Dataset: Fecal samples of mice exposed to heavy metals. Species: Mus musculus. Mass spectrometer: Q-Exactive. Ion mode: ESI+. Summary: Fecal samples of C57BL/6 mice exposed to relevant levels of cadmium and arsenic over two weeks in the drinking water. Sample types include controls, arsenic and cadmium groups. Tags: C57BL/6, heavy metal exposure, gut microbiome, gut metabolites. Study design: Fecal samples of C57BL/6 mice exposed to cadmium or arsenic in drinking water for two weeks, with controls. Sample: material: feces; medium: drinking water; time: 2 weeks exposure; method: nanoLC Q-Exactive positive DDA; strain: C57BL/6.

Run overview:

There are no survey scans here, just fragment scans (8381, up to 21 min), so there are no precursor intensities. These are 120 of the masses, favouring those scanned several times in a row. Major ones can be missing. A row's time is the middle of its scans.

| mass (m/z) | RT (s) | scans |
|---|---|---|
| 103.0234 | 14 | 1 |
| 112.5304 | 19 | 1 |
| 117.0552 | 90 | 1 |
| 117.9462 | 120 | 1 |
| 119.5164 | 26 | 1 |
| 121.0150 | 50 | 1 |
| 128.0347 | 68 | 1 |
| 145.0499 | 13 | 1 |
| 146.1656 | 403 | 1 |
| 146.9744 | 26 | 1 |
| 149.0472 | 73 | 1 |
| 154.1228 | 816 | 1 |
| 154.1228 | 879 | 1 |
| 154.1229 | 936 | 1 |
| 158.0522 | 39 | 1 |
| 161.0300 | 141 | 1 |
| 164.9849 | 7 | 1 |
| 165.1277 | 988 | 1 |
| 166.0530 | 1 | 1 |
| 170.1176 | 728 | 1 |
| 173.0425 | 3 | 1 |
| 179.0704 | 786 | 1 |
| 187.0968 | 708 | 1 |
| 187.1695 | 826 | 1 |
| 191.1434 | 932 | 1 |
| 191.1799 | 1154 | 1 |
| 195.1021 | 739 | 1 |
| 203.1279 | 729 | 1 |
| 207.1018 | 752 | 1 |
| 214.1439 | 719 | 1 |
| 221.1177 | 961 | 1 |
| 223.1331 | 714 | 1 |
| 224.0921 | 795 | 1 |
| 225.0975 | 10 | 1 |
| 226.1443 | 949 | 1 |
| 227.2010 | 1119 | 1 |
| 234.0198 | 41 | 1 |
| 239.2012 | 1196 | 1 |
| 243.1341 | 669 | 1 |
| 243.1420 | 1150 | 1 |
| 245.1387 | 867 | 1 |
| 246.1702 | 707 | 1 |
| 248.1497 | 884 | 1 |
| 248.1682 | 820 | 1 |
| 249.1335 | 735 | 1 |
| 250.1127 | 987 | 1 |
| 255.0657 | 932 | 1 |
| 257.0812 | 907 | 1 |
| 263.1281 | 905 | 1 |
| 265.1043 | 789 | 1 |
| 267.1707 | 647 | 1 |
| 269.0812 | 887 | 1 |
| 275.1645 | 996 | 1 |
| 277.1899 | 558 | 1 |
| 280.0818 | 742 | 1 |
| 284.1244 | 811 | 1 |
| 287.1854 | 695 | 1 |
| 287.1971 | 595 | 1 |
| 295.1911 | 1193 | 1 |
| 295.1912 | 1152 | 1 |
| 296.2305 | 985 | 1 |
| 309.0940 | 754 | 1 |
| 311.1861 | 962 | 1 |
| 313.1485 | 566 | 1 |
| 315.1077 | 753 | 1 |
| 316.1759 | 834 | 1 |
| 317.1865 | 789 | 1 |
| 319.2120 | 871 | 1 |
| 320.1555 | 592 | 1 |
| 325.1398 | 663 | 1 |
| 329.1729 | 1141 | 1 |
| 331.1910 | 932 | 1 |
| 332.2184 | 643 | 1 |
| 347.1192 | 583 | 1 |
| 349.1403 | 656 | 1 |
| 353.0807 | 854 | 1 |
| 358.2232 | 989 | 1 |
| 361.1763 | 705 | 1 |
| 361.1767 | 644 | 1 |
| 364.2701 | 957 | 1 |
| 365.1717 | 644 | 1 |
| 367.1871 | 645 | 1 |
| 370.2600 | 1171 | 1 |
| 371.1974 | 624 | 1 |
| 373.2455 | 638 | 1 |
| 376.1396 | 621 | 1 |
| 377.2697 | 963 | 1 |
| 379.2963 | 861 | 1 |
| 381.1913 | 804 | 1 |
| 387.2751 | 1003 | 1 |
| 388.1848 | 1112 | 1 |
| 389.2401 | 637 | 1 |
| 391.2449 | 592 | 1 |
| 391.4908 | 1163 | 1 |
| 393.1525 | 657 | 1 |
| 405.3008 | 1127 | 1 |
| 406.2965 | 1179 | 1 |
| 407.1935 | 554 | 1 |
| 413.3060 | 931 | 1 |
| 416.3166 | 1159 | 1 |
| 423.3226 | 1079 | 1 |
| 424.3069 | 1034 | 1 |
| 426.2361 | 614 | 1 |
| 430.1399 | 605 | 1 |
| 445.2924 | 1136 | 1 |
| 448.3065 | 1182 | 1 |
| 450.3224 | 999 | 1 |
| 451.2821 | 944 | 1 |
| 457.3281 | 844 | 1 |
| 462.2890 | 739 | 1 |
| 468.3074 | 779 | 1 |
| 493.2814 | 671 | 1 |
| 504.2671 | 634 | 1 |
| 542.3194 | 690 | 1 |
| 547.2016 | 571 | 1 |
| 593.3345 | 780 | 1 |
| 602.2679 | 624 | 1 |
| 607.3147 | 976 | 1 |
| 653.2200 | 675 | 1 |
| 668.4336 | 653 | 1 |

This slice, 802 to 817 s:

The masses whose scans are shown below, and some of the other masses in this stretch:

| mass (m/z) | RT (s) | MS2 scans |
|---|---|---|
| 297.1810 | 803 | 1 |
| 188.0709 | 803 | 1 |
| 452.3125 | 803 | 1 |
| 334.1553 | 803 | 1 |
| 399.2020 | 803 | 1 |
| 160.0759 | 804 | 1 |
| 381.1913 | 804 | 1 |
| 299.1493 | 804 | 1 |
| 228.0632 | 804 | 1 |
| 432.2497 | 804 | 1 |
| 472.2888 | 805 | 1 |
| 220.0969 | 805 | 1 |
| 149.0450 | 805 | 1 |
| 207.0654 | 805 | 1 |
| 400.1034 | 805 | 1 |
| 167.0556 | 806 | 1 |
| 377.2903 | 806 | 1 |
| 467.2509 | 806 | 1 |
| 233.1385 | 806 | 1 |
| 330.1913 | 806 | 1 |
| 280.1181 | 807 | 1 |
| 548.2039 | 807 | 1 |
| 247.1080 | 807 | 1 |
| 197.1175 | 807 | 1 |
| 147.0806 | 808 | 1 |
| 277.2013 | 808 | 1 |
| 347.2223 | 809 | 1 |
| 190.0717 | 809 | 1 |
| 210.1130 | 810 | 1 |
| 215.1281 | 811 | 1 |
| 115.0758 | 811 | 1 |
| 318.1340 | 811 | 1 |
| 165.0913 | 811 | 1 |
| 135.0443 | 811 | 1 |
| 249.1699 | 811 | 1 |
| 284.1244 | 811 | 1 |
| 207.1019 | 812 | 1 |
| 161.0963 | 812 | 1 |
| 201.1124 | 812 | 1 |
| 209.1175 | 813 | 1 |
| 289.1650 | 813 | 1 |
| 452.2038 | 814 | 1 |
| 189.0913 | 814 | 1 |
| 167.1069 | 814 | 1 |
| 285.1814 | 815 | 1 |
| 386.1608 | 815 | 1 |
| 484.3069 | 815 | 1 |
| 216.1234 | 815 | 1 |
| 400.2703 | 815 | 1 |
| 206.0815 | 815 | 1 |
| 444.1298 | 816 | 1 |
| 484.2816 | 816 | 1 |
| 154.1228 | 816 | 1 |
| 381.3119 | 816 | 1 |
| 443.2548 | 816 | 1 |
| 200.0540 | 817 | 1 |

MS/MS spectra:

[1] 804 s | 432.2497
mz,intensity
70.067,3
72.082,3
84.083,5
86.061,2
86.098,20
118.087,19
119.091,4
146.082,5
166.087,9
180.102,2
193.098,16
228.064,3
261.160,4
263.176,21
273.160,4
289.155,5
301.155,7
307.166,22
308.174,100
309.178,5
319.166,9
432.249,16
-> Formula candidates: C23H34N3O5+, score 0.75. If right, neutral C23H33N3O5, [M+H]+. Assuming C23H34N3O5+: fragment formulas: 319.166 C17H23N2O4+, 307.166 C16H23N2O4+, 301.155 C17H21N2O3+, 289.155 C16H21N2O3+, 263.176 C15H23N2O2+, 261.160 C15H21N2O2+, 193.098 C10H13N2O2+, 166.087 C9H12NO2+, 146.082 C6H12NO3+, 118.087 C5H12NO2+.

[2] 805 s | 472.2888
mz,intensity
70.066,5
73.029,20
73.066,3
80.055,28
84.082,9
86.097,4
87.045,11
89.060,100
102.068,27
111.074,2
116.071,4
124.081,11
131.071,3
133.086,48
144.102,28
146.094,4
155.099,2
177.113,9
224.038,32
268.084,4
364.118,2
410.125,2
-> Formula candidates: C22H43NNaO8+, score 0.27. Small ions: 144.102 C7H14NO2+, 133.086 C6H13O3+, 89.060 C4H9O2+, 87.045 C4H7O2+, 84.082 C5H10N+, 73.029 C3H5O2+.

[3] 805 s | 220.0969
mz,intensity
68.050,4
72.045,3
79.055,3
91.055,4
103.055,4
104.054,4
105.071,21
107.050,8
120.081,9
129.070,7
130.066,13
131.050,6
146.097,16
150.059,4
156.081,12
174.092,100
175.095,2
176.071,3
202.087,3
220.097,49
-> Ion formula C12H14NO3+; adduct and structure open. Class: Carboxylic acids and derivatives.
Peak formulas, by exact mass: 68.050: C4H6N+ | 91.055: C7H7+ | 105.071: C8H9+ | 107.050: C7H7O+ | 120.081: C8H10N+ | 129.070: C10H9+ (loss of C2H5NO3) | 130.066: C9H8N+ (loss of C3H6O3) | 131.050: C9H7O+ (loss of C3H7NO2) | 146.097: C10H12N+ (loss of C2H2O3) | 156.081: C11H10N+ (loss of CH2O2 + H2O) | 174.092: C11H12NO+ (loss of CH2O2) | 220.097: C12H14NO3+ precursor

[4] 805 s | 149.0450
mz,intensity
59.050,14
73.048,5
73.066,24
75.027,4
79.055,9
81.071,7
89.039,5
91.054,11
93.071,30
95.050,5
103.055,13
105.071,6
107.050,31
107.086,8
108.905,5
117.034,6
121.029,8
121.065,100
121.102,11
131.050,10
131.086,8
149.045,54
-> Small ions: 95.050 C6H7O+, 79.055 C6H7+, 73.066 C4H9O+.

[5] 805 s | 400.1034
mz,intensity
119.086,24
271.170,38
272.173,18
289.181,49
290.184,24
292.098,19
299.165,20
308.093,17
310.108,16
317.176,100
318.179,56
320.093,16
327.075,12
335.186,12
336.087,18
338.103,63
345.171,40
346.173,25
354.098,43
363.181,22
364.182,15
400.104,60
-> Ion C20H18NO8+, likely [M+H]+ of C20H17NO8; structure open. Much of the strong signal is not assigned to this ion.

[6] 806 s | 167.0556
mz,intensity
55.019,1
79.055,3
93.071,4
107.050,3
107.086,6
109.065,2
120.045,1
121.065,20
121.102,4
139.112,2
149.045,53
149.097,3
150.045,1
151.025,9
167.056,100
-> Reads as siloxane background ion.

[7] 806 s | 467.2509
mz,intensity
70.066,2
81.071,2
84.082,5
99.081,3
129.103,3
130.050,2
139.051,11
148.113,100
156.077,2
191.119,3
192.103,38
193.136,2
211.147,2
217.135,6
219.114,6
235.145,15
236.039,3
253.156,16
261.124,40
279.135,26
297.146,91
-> Formula candidates: C22H35N4O7+, score 0.31. Small ions: 148.113 C10H14N+, 139.051 C6H7N2O2+.

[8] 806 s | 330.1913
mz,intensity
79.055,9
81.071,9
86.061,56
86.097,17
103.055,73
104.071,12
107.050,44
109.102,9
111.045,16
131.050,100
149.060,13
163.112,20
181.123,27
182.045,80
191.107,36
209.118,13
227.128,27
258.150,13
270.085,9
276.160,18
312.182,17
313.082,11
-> Ion formula probably C16H28NO6+.
Peak formulas, by exact mass: 79.055: C6H7+ | 81.071: C6H9+ | 86.061: C4H8NO+ | 86.097: C5H12N+ | 103.055: C8H7+ | 104.071: C4H10NO2+ | 107.050: C7H7O+ | 109.102: C8H13+ | 111.045: C6H7O2+ | 131.050: C9H7O+ | 149.060: C9H9O2+ | 163.112: C11H15O+ | 181.123: C11H17O2+ | 209.118: C12H17O3+ | 227.128: C12H19O4+ | 258.150: C16H20NO2+ | 276.160: C16H22NO3+ (loss of 3 H2O) | 312.182: C16H26NO5+ (loss of H2O)

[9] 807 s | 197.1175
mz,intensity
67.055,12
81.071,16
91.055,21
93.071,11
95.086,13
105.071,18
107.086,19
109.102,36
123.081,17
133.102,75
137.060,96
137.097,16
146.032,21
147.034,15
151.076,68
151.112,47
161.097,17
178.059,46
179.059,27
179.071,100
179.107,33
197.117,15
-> Ion formula probably C11H17O3+.
Peak formulas, by exact mass: 67.055: C5H7+ | 81.071: C6H9+ | 91.055: C7H7+ | 93.071: C7H9+ | 95.086: C7H11+ | 105.071: C8H9+ (loss of C3H8O3) | 107.086: C8H11+ (loss of C3H6O3) | 109.102: C8H13+ (loss of C3H4O3) | 123.081: C8H11O+ (loss of C3H6O2) | 133.102: C10H13+ (loss of CH2O2 + H2O) | 137.060: C8H9O2+ (loss of C3H8O) | 137.097: C9H13O+ (loss of C2H4O2) | 151.076: C9H11O2+ (loss of C2H6O) | 151.112: C10H15O+ (loss of CH2O2) | 161.097: C11H13O+ (loss of 2 H2O) | 197.117: C11H17O3+ precursor

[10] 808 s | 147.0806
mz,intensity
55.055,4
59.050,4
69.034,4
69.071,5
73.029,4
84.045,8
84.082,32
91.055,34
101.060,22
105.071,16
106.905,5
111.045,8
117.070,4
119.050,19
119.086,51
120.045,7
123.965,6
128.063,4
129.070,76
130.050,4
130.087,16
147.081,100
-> Losses from the precursor: H2O to 129.070, CO to 119.086, C2H4 to 119.050, C2H2O to 105.071. Small ions: 129.070 C10H9+, 119.086 C9H11+, 117.070 C9H9+, 105.071 C8H9+, 91.055 C7H7+, 84.082 C5H10N+, 69.071 C5H9+, 69.034 C4H5O+.

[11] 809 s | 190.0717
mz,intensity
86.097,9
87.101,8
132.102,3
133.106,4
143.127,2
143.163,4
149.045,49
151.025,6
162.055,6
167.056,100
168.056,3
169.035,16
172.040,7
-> Reads as siloxane background ion.

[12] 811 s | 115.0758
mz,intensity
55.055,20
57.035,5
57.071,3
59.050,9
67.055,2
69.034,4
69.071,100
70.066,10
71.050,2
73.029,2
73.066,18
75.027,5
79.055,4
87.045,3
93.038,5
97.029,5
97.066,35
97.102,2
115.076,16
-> Losses from the precursor: H2O to 97.066, C2H2O to 73.066, CH2O2 to 69.071, C2H4O2 to 55.055. Small ions: 97.066 C6H9O+, 73.066 C4H9O+, 70.066 C4H8N+, 69.071 C5H9+.

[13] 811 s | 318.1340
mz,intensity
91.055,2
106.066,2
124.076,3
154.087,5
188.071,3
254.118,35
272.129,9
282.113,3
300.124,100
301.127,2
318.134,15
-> Ion C17H20NO5+, likely [M+H]+ of C17H19NO5; structure open.
Peak formulas, by exact mass: 154.087: C8H12NO2+ | 254.118: C16H16NO2+ (loss of CH2O2 + H2O) | 272.129: C16H18NO3+ (loss of CH2O2) | 300.124: C17H18NO4+ (loss of H2O) | 318.134: C17H20NO5+ precursor

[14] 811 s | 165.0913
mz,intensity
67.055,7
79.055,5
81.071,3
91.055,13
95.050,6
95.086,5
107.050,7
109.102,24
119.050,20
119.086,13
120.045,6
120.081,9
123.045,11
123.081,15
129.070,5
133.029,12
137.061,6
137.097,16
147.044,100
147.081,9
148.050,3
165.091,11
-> Ion formula C10H13O2+; adduct and structure open.

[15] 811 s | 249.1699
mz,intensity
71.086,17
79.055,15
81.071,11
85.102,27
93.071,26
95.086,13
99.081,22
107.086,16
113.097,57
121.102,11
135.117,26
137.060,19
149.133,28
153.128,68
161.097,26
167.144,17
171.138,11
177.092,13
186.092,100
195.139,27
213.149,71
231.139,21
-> Ion formula C12H25O5+; adduct and structure open. Another ion of the same compound would help confirm this.
Peak formulas, by exact mass: 71.086: C5H11+ | 79.055: C6H7+ | 81.071: C6H9+ | 85.102: C6H13+ | 93.071: C7H9+ | 95.086: C7H11+ | 99.081: C6H11O+ | 107.086: C8H11+ | 113.097: C7H13O+ | 121.102: C9H13+ | 135.117: C10H15+ | 149.133: C11H17+ | 153.128: C10H17O+ | 161.097: C11H13O+ | 167.144: C11H19O+ | 171.138: C10H19O2+ (loss of C2H6O3) | 195.139: C12H19O2+ (loss of 3 H2O) | 213.149: C12H21O3+ (loss of 2 H2O)

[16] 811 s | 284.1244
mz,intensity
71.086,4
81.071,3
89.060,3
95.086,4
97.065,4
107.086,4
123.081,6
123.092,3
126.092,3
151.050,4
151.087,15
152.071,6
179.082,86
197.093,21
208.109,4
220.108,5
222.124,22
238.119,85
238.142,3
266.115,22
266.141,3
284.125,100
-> Ion C12H18N3O5+, likely [M+H]+ of C12H17N3O5; structure open.
Peak formulas, by exact mass: 71.086: C5H11+ | 95.086: C7H11+ | 97.065: C6H9O+ | 107.086: C8H11+ | 123.081: C8H11O+ | 151.050: C7H7N2O2+ | 151.087: C8H11N2O+ | 152.071: C8H10NO2+ | 179.082: C9H11N2O2+ | 197.093: C9H13N2O3+ (loss of C3H5NO2) | 208.109: C10H14N3O2+ (loss of C2H4O3) | 220.108: C11H14N3O2+ (loss of CH2O2 + H2O) | 222.124: C11H16N3O2+ (loss of CH2O3) | 238.119: C11H16N3O3+ (loss of CH2O2) | 266.115: C12H16N3O4+ (loss of H2O) | 284.125: C12H18N3O5+ precursor

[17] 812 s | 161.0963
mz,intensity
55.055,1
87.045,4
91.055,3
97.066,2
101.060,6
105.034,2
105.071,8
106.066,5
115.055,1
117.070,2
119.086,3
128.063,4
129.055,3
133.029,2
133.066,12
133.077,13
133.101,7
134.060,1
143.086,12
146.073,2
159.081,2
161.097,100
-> Ion formula probably C11H13O+.
Peak formulas, by exact mass: 55.055: C4H7+ | 91.055: C7H7+ (loss of C4H6O) | 97.066: C6H9O+ (loss of C5H4) | 105.034: C7H5O+ (loss of C4H8) | 105.071: C8H9+ (loss of C3H4O) | 115.055: C9H7+ (loss of C2H6O) | 117.070: C9H9+ (loss of C2H4O) | 119.086: C9H11+ (loss of C2H2O) | 128.063: C10H8+• | 133.066: C9H9O+ (loss of C2H4) | 133.101: C10H13+ (loss of CO) | 143.086: C11H11+ (loss of H2O) | 146.073: C10H10O+• | 161.097: C11H13O+ precursor

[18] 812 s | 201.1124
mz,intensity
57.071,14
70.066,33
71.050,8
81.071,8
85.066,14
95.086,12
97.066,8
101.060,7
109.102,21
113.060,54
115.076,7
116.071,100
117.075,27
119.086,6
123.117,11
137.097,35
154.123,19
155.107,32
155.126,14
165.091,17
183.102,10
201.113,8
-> Losses from the precursor: H2O to 183.102, 2 H2O to 165.091, CH2O2 to 155.107, CH2O2 + H2O to 137.097. Small ions: 137.097 C9H13O+, 123.117 C9H15+, 115.076 C6H11O2+, 113.060 C6H9O2+, 109.102 C8H13+, 101.060 C5H9O2+, 97.066 C6H9O+, 95.086 C7H11+, 85.066 C5H9O+, 81.071 C6H9+, 71.050 C4H7O+, 70.066 C4H8N+.

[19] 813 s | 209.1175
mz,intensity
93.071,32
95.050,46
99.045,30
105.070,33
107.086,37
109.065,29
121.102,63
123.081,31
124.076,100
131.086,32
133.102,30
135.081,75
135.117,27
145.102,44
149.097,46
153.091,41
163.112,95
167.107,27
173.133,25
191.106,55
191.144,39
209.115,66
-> Losses from the precursor: H2O to 191.106, CH2O2 to 163.112, C2H4O2 to 149.097, CH2O2 + H2O to 145.102. Small ions: 163.112 C11H15O+, 149.097 C10H13O+, 145.102 C11H13+, 135.117 C10H15+, 135.081 C9H11O+, 133.102 C10H13+, 131.086 C10H11+, 123.081 C8H11O+, 121.102 C9H13+, 109.065 C7H9O+, 107.086 C8H11+, 105.070 C8H9+, 99.045 C5H7O2+, 95.050 C6H7O+, 93.071 C7H9+.

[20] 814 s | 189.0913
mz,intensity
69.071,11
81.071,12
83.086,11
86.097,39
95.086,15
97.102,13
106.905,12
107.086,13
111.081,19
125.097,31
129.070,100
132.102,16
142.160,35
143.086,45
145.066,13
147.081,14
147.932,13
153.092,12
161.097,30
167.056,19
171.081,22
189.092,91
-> Losses from the precursor: H2O to 171.081, CO to 161.097, CH2O2 to 143.086, C2H4O2 to 129.070. Small ions: 143.086 C11H11+, 129.070 C10H9+, 125.097 C8H13O+, 111.081 C7H11O+, 107.086 C8H11+, 95.086 C7H11+, 86.097 C5H12N+, 83.086 C6H11+, 81.071 C6H9+, 69.071 C5H9+.

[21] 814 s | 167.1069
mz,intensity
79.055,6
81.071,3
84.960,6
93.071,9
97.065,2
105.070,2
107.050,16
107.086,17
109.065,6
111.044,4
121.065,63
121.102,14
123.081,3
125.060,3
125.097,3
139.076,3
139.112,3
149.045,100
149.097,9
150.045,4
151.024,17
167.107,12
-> Ion C10H15O2+, likely [M+H]+ of C10H14O2; structure open.

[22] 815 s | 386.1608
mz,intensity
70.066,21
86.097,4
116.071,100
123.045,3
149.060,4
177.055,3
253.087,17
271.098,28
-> Ion formula probably C21H24NO6+.
Peak formulas, by exact mass: 70.066: C4H8N+ | 116.071: C5H10NO2+ | 253.087: C16H13O3+ | 271.098: C16H15O4+

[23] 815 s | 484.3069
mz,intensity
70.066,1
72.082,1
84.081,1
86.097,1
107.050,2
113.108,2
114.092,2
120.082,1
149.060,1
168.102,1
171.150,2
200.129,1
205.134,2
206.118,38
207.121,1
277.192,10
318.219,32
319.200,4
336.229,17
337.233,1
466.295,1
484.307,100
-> Small ions: 114.092 C6H12NO+, 107.050 C7H7O+.

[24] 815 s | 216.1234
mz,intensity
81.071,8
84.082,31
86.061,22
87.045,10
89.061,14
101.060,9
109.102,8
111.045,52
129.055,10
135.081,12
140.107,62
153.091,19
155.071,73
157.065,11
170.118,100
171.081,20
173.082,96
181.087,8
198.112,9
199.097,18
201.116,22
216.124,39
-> Ion C10H18NO4+, likely [M+H]+ of C10H17NO4; structure open.
Peak formulas, by exact mass: 81.071: C6H9+ | 84.082: C5H10N+ | 86.061: C4H8NO+ | 87.045: C4H7O2+ | 89.061: C4H9O2+ | 101.060: C5H9O2+ | 109.102: C8H13+ | 111.045: C6H7O2+ | 129.055: C6H9O3+ (loss of C4H9NO) | 135.081: C9H11O+ | 140.107: C8H14NO+ (loss of C2H4O3) | 153.091: C9H13O2+ (loss of CH5NO2) | 155.071: C8H11O3+ (loss of C2H7NO) | 170.118: C9H16NO2+ (loss of CH2O2) | 173.082: C8H13O4+ (loss of C2H5N) | 181.087: C10H13O3+ (loss of H2O + NH3) | 199.097: C10H15O4+ (loss of NH3) | 216.124: C10H18NO4+ precursor

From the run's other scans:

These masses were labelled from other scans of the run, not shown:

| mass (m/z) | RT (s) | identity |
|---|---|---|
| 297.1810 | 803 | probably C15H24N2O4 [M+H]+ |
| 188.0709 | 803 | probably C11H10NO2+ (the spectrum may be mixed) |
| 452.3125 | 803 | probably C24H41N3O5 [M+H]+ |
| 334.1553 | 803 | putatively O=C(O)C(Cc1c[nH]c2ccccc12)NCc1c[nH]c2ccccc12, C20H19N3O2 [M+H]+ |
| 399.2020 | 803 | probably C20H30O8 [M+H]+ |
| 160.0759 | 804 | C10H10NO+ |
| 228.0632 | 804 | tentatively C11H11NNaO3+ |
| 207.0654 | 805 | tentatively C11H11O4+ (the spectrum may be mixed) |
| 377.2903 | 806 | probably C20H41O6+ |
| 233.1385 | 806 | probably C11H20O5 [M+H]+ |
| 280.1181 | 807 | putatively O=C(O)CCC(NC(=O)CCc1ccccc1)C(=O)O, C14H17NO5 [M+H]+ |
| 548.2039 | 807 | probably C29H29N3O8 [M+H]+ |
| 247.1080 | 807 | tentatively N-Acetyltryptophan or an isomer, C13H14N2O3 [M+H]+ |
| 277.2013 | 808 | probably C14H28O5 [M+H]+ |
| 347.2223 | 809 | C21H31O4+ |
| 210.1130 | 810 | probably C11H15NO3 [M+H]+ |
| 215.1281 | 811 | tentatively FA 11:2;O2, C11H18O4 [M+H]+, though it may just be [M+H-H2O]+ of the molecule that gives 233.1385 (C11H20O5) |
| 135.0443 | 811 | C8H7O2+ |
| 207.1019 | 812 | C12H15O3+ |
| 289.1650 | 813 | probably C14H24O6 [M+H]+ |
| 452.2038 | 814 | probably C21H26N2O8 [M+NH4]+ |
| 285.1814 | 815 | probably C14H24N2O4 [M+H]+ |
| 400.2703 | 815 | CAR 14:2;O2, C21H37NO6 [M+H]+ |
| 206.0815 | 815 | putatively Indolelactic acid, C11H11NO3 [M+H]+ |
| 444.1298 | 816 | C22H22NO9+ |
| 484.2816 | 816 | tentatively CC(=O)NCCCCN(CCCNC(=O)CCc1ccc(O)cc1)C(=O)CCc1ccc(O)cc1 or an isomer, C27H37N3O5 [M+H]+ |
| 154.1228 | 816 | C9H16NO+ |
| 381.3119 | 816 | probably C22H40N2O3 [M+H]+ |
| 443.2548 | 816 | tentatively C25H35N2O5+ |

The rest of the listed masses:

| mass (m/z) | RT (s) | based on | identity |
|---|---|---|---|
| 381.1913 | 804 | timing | probably [M+H-H2O]+ of the molecule that gives 399.2020 (C20H30O8) |
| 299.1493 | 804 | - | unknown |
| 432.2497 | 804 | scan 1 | unknown |
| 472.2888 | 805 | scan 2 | unknown |
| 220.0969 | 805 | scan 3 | C12H14NO3+ |
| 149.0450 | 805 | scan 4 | unknown |
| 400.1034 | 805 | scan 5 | probably C20H17NO8 [M+H]+ (the spectrum may be mixed) |
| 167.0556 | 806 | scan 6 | probably a siloxane background ion |
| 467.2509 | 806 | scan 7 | unknown |
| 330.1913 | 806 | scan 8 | tentatively C16H28NO6+ |
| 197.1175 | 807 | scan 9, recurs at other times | tentatively C11H17O3+ (perhaps background, or a peak's tail) |
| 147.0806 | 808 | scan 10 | unknown |
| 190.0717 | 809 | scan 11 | probably a siloxane background ion |
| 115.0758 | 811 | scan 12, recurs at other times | unknown (perhaps background, or a peak's tail) |
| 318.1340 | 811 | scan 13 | probably C17H19NO5 [M+H]+ |
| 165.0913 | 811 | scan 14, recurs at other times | probably C10H13O2+ (perhaps background, or a peak's tail) |
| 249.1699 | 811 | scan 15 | probably C12H25O5+ |
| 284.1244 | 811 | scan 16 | probably C12H17N3O5 [M+H]+ |
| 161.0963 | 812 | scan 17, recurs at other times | tentatively C11H13O+ (perhaps background, or a peak's tail) |
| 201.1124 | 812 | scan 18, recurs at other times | unknown (perhaps background, or a peak's tail) |
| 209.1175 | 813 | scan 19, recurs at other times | unknown (perhaps background, or a peak's tail) |
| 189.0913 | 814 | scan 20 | unknown |
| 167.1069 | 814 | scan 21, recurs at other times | probably C10H14O2 [M+H]+ (perhaps background, or a peak's tail) |
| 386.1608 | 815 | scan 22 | tentatively C21H24NO6+ |
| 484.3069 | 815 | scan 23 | unknown |
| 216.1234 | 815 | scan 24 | probably C10H17NO4 [M+H]+ |
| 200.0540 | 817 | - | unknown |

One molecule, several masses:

- At 803 s, 2 masses probably come from one molecule, C20H30O8: 399.2020 [M+H]+ and 381.1913 [M+H-H2O]+.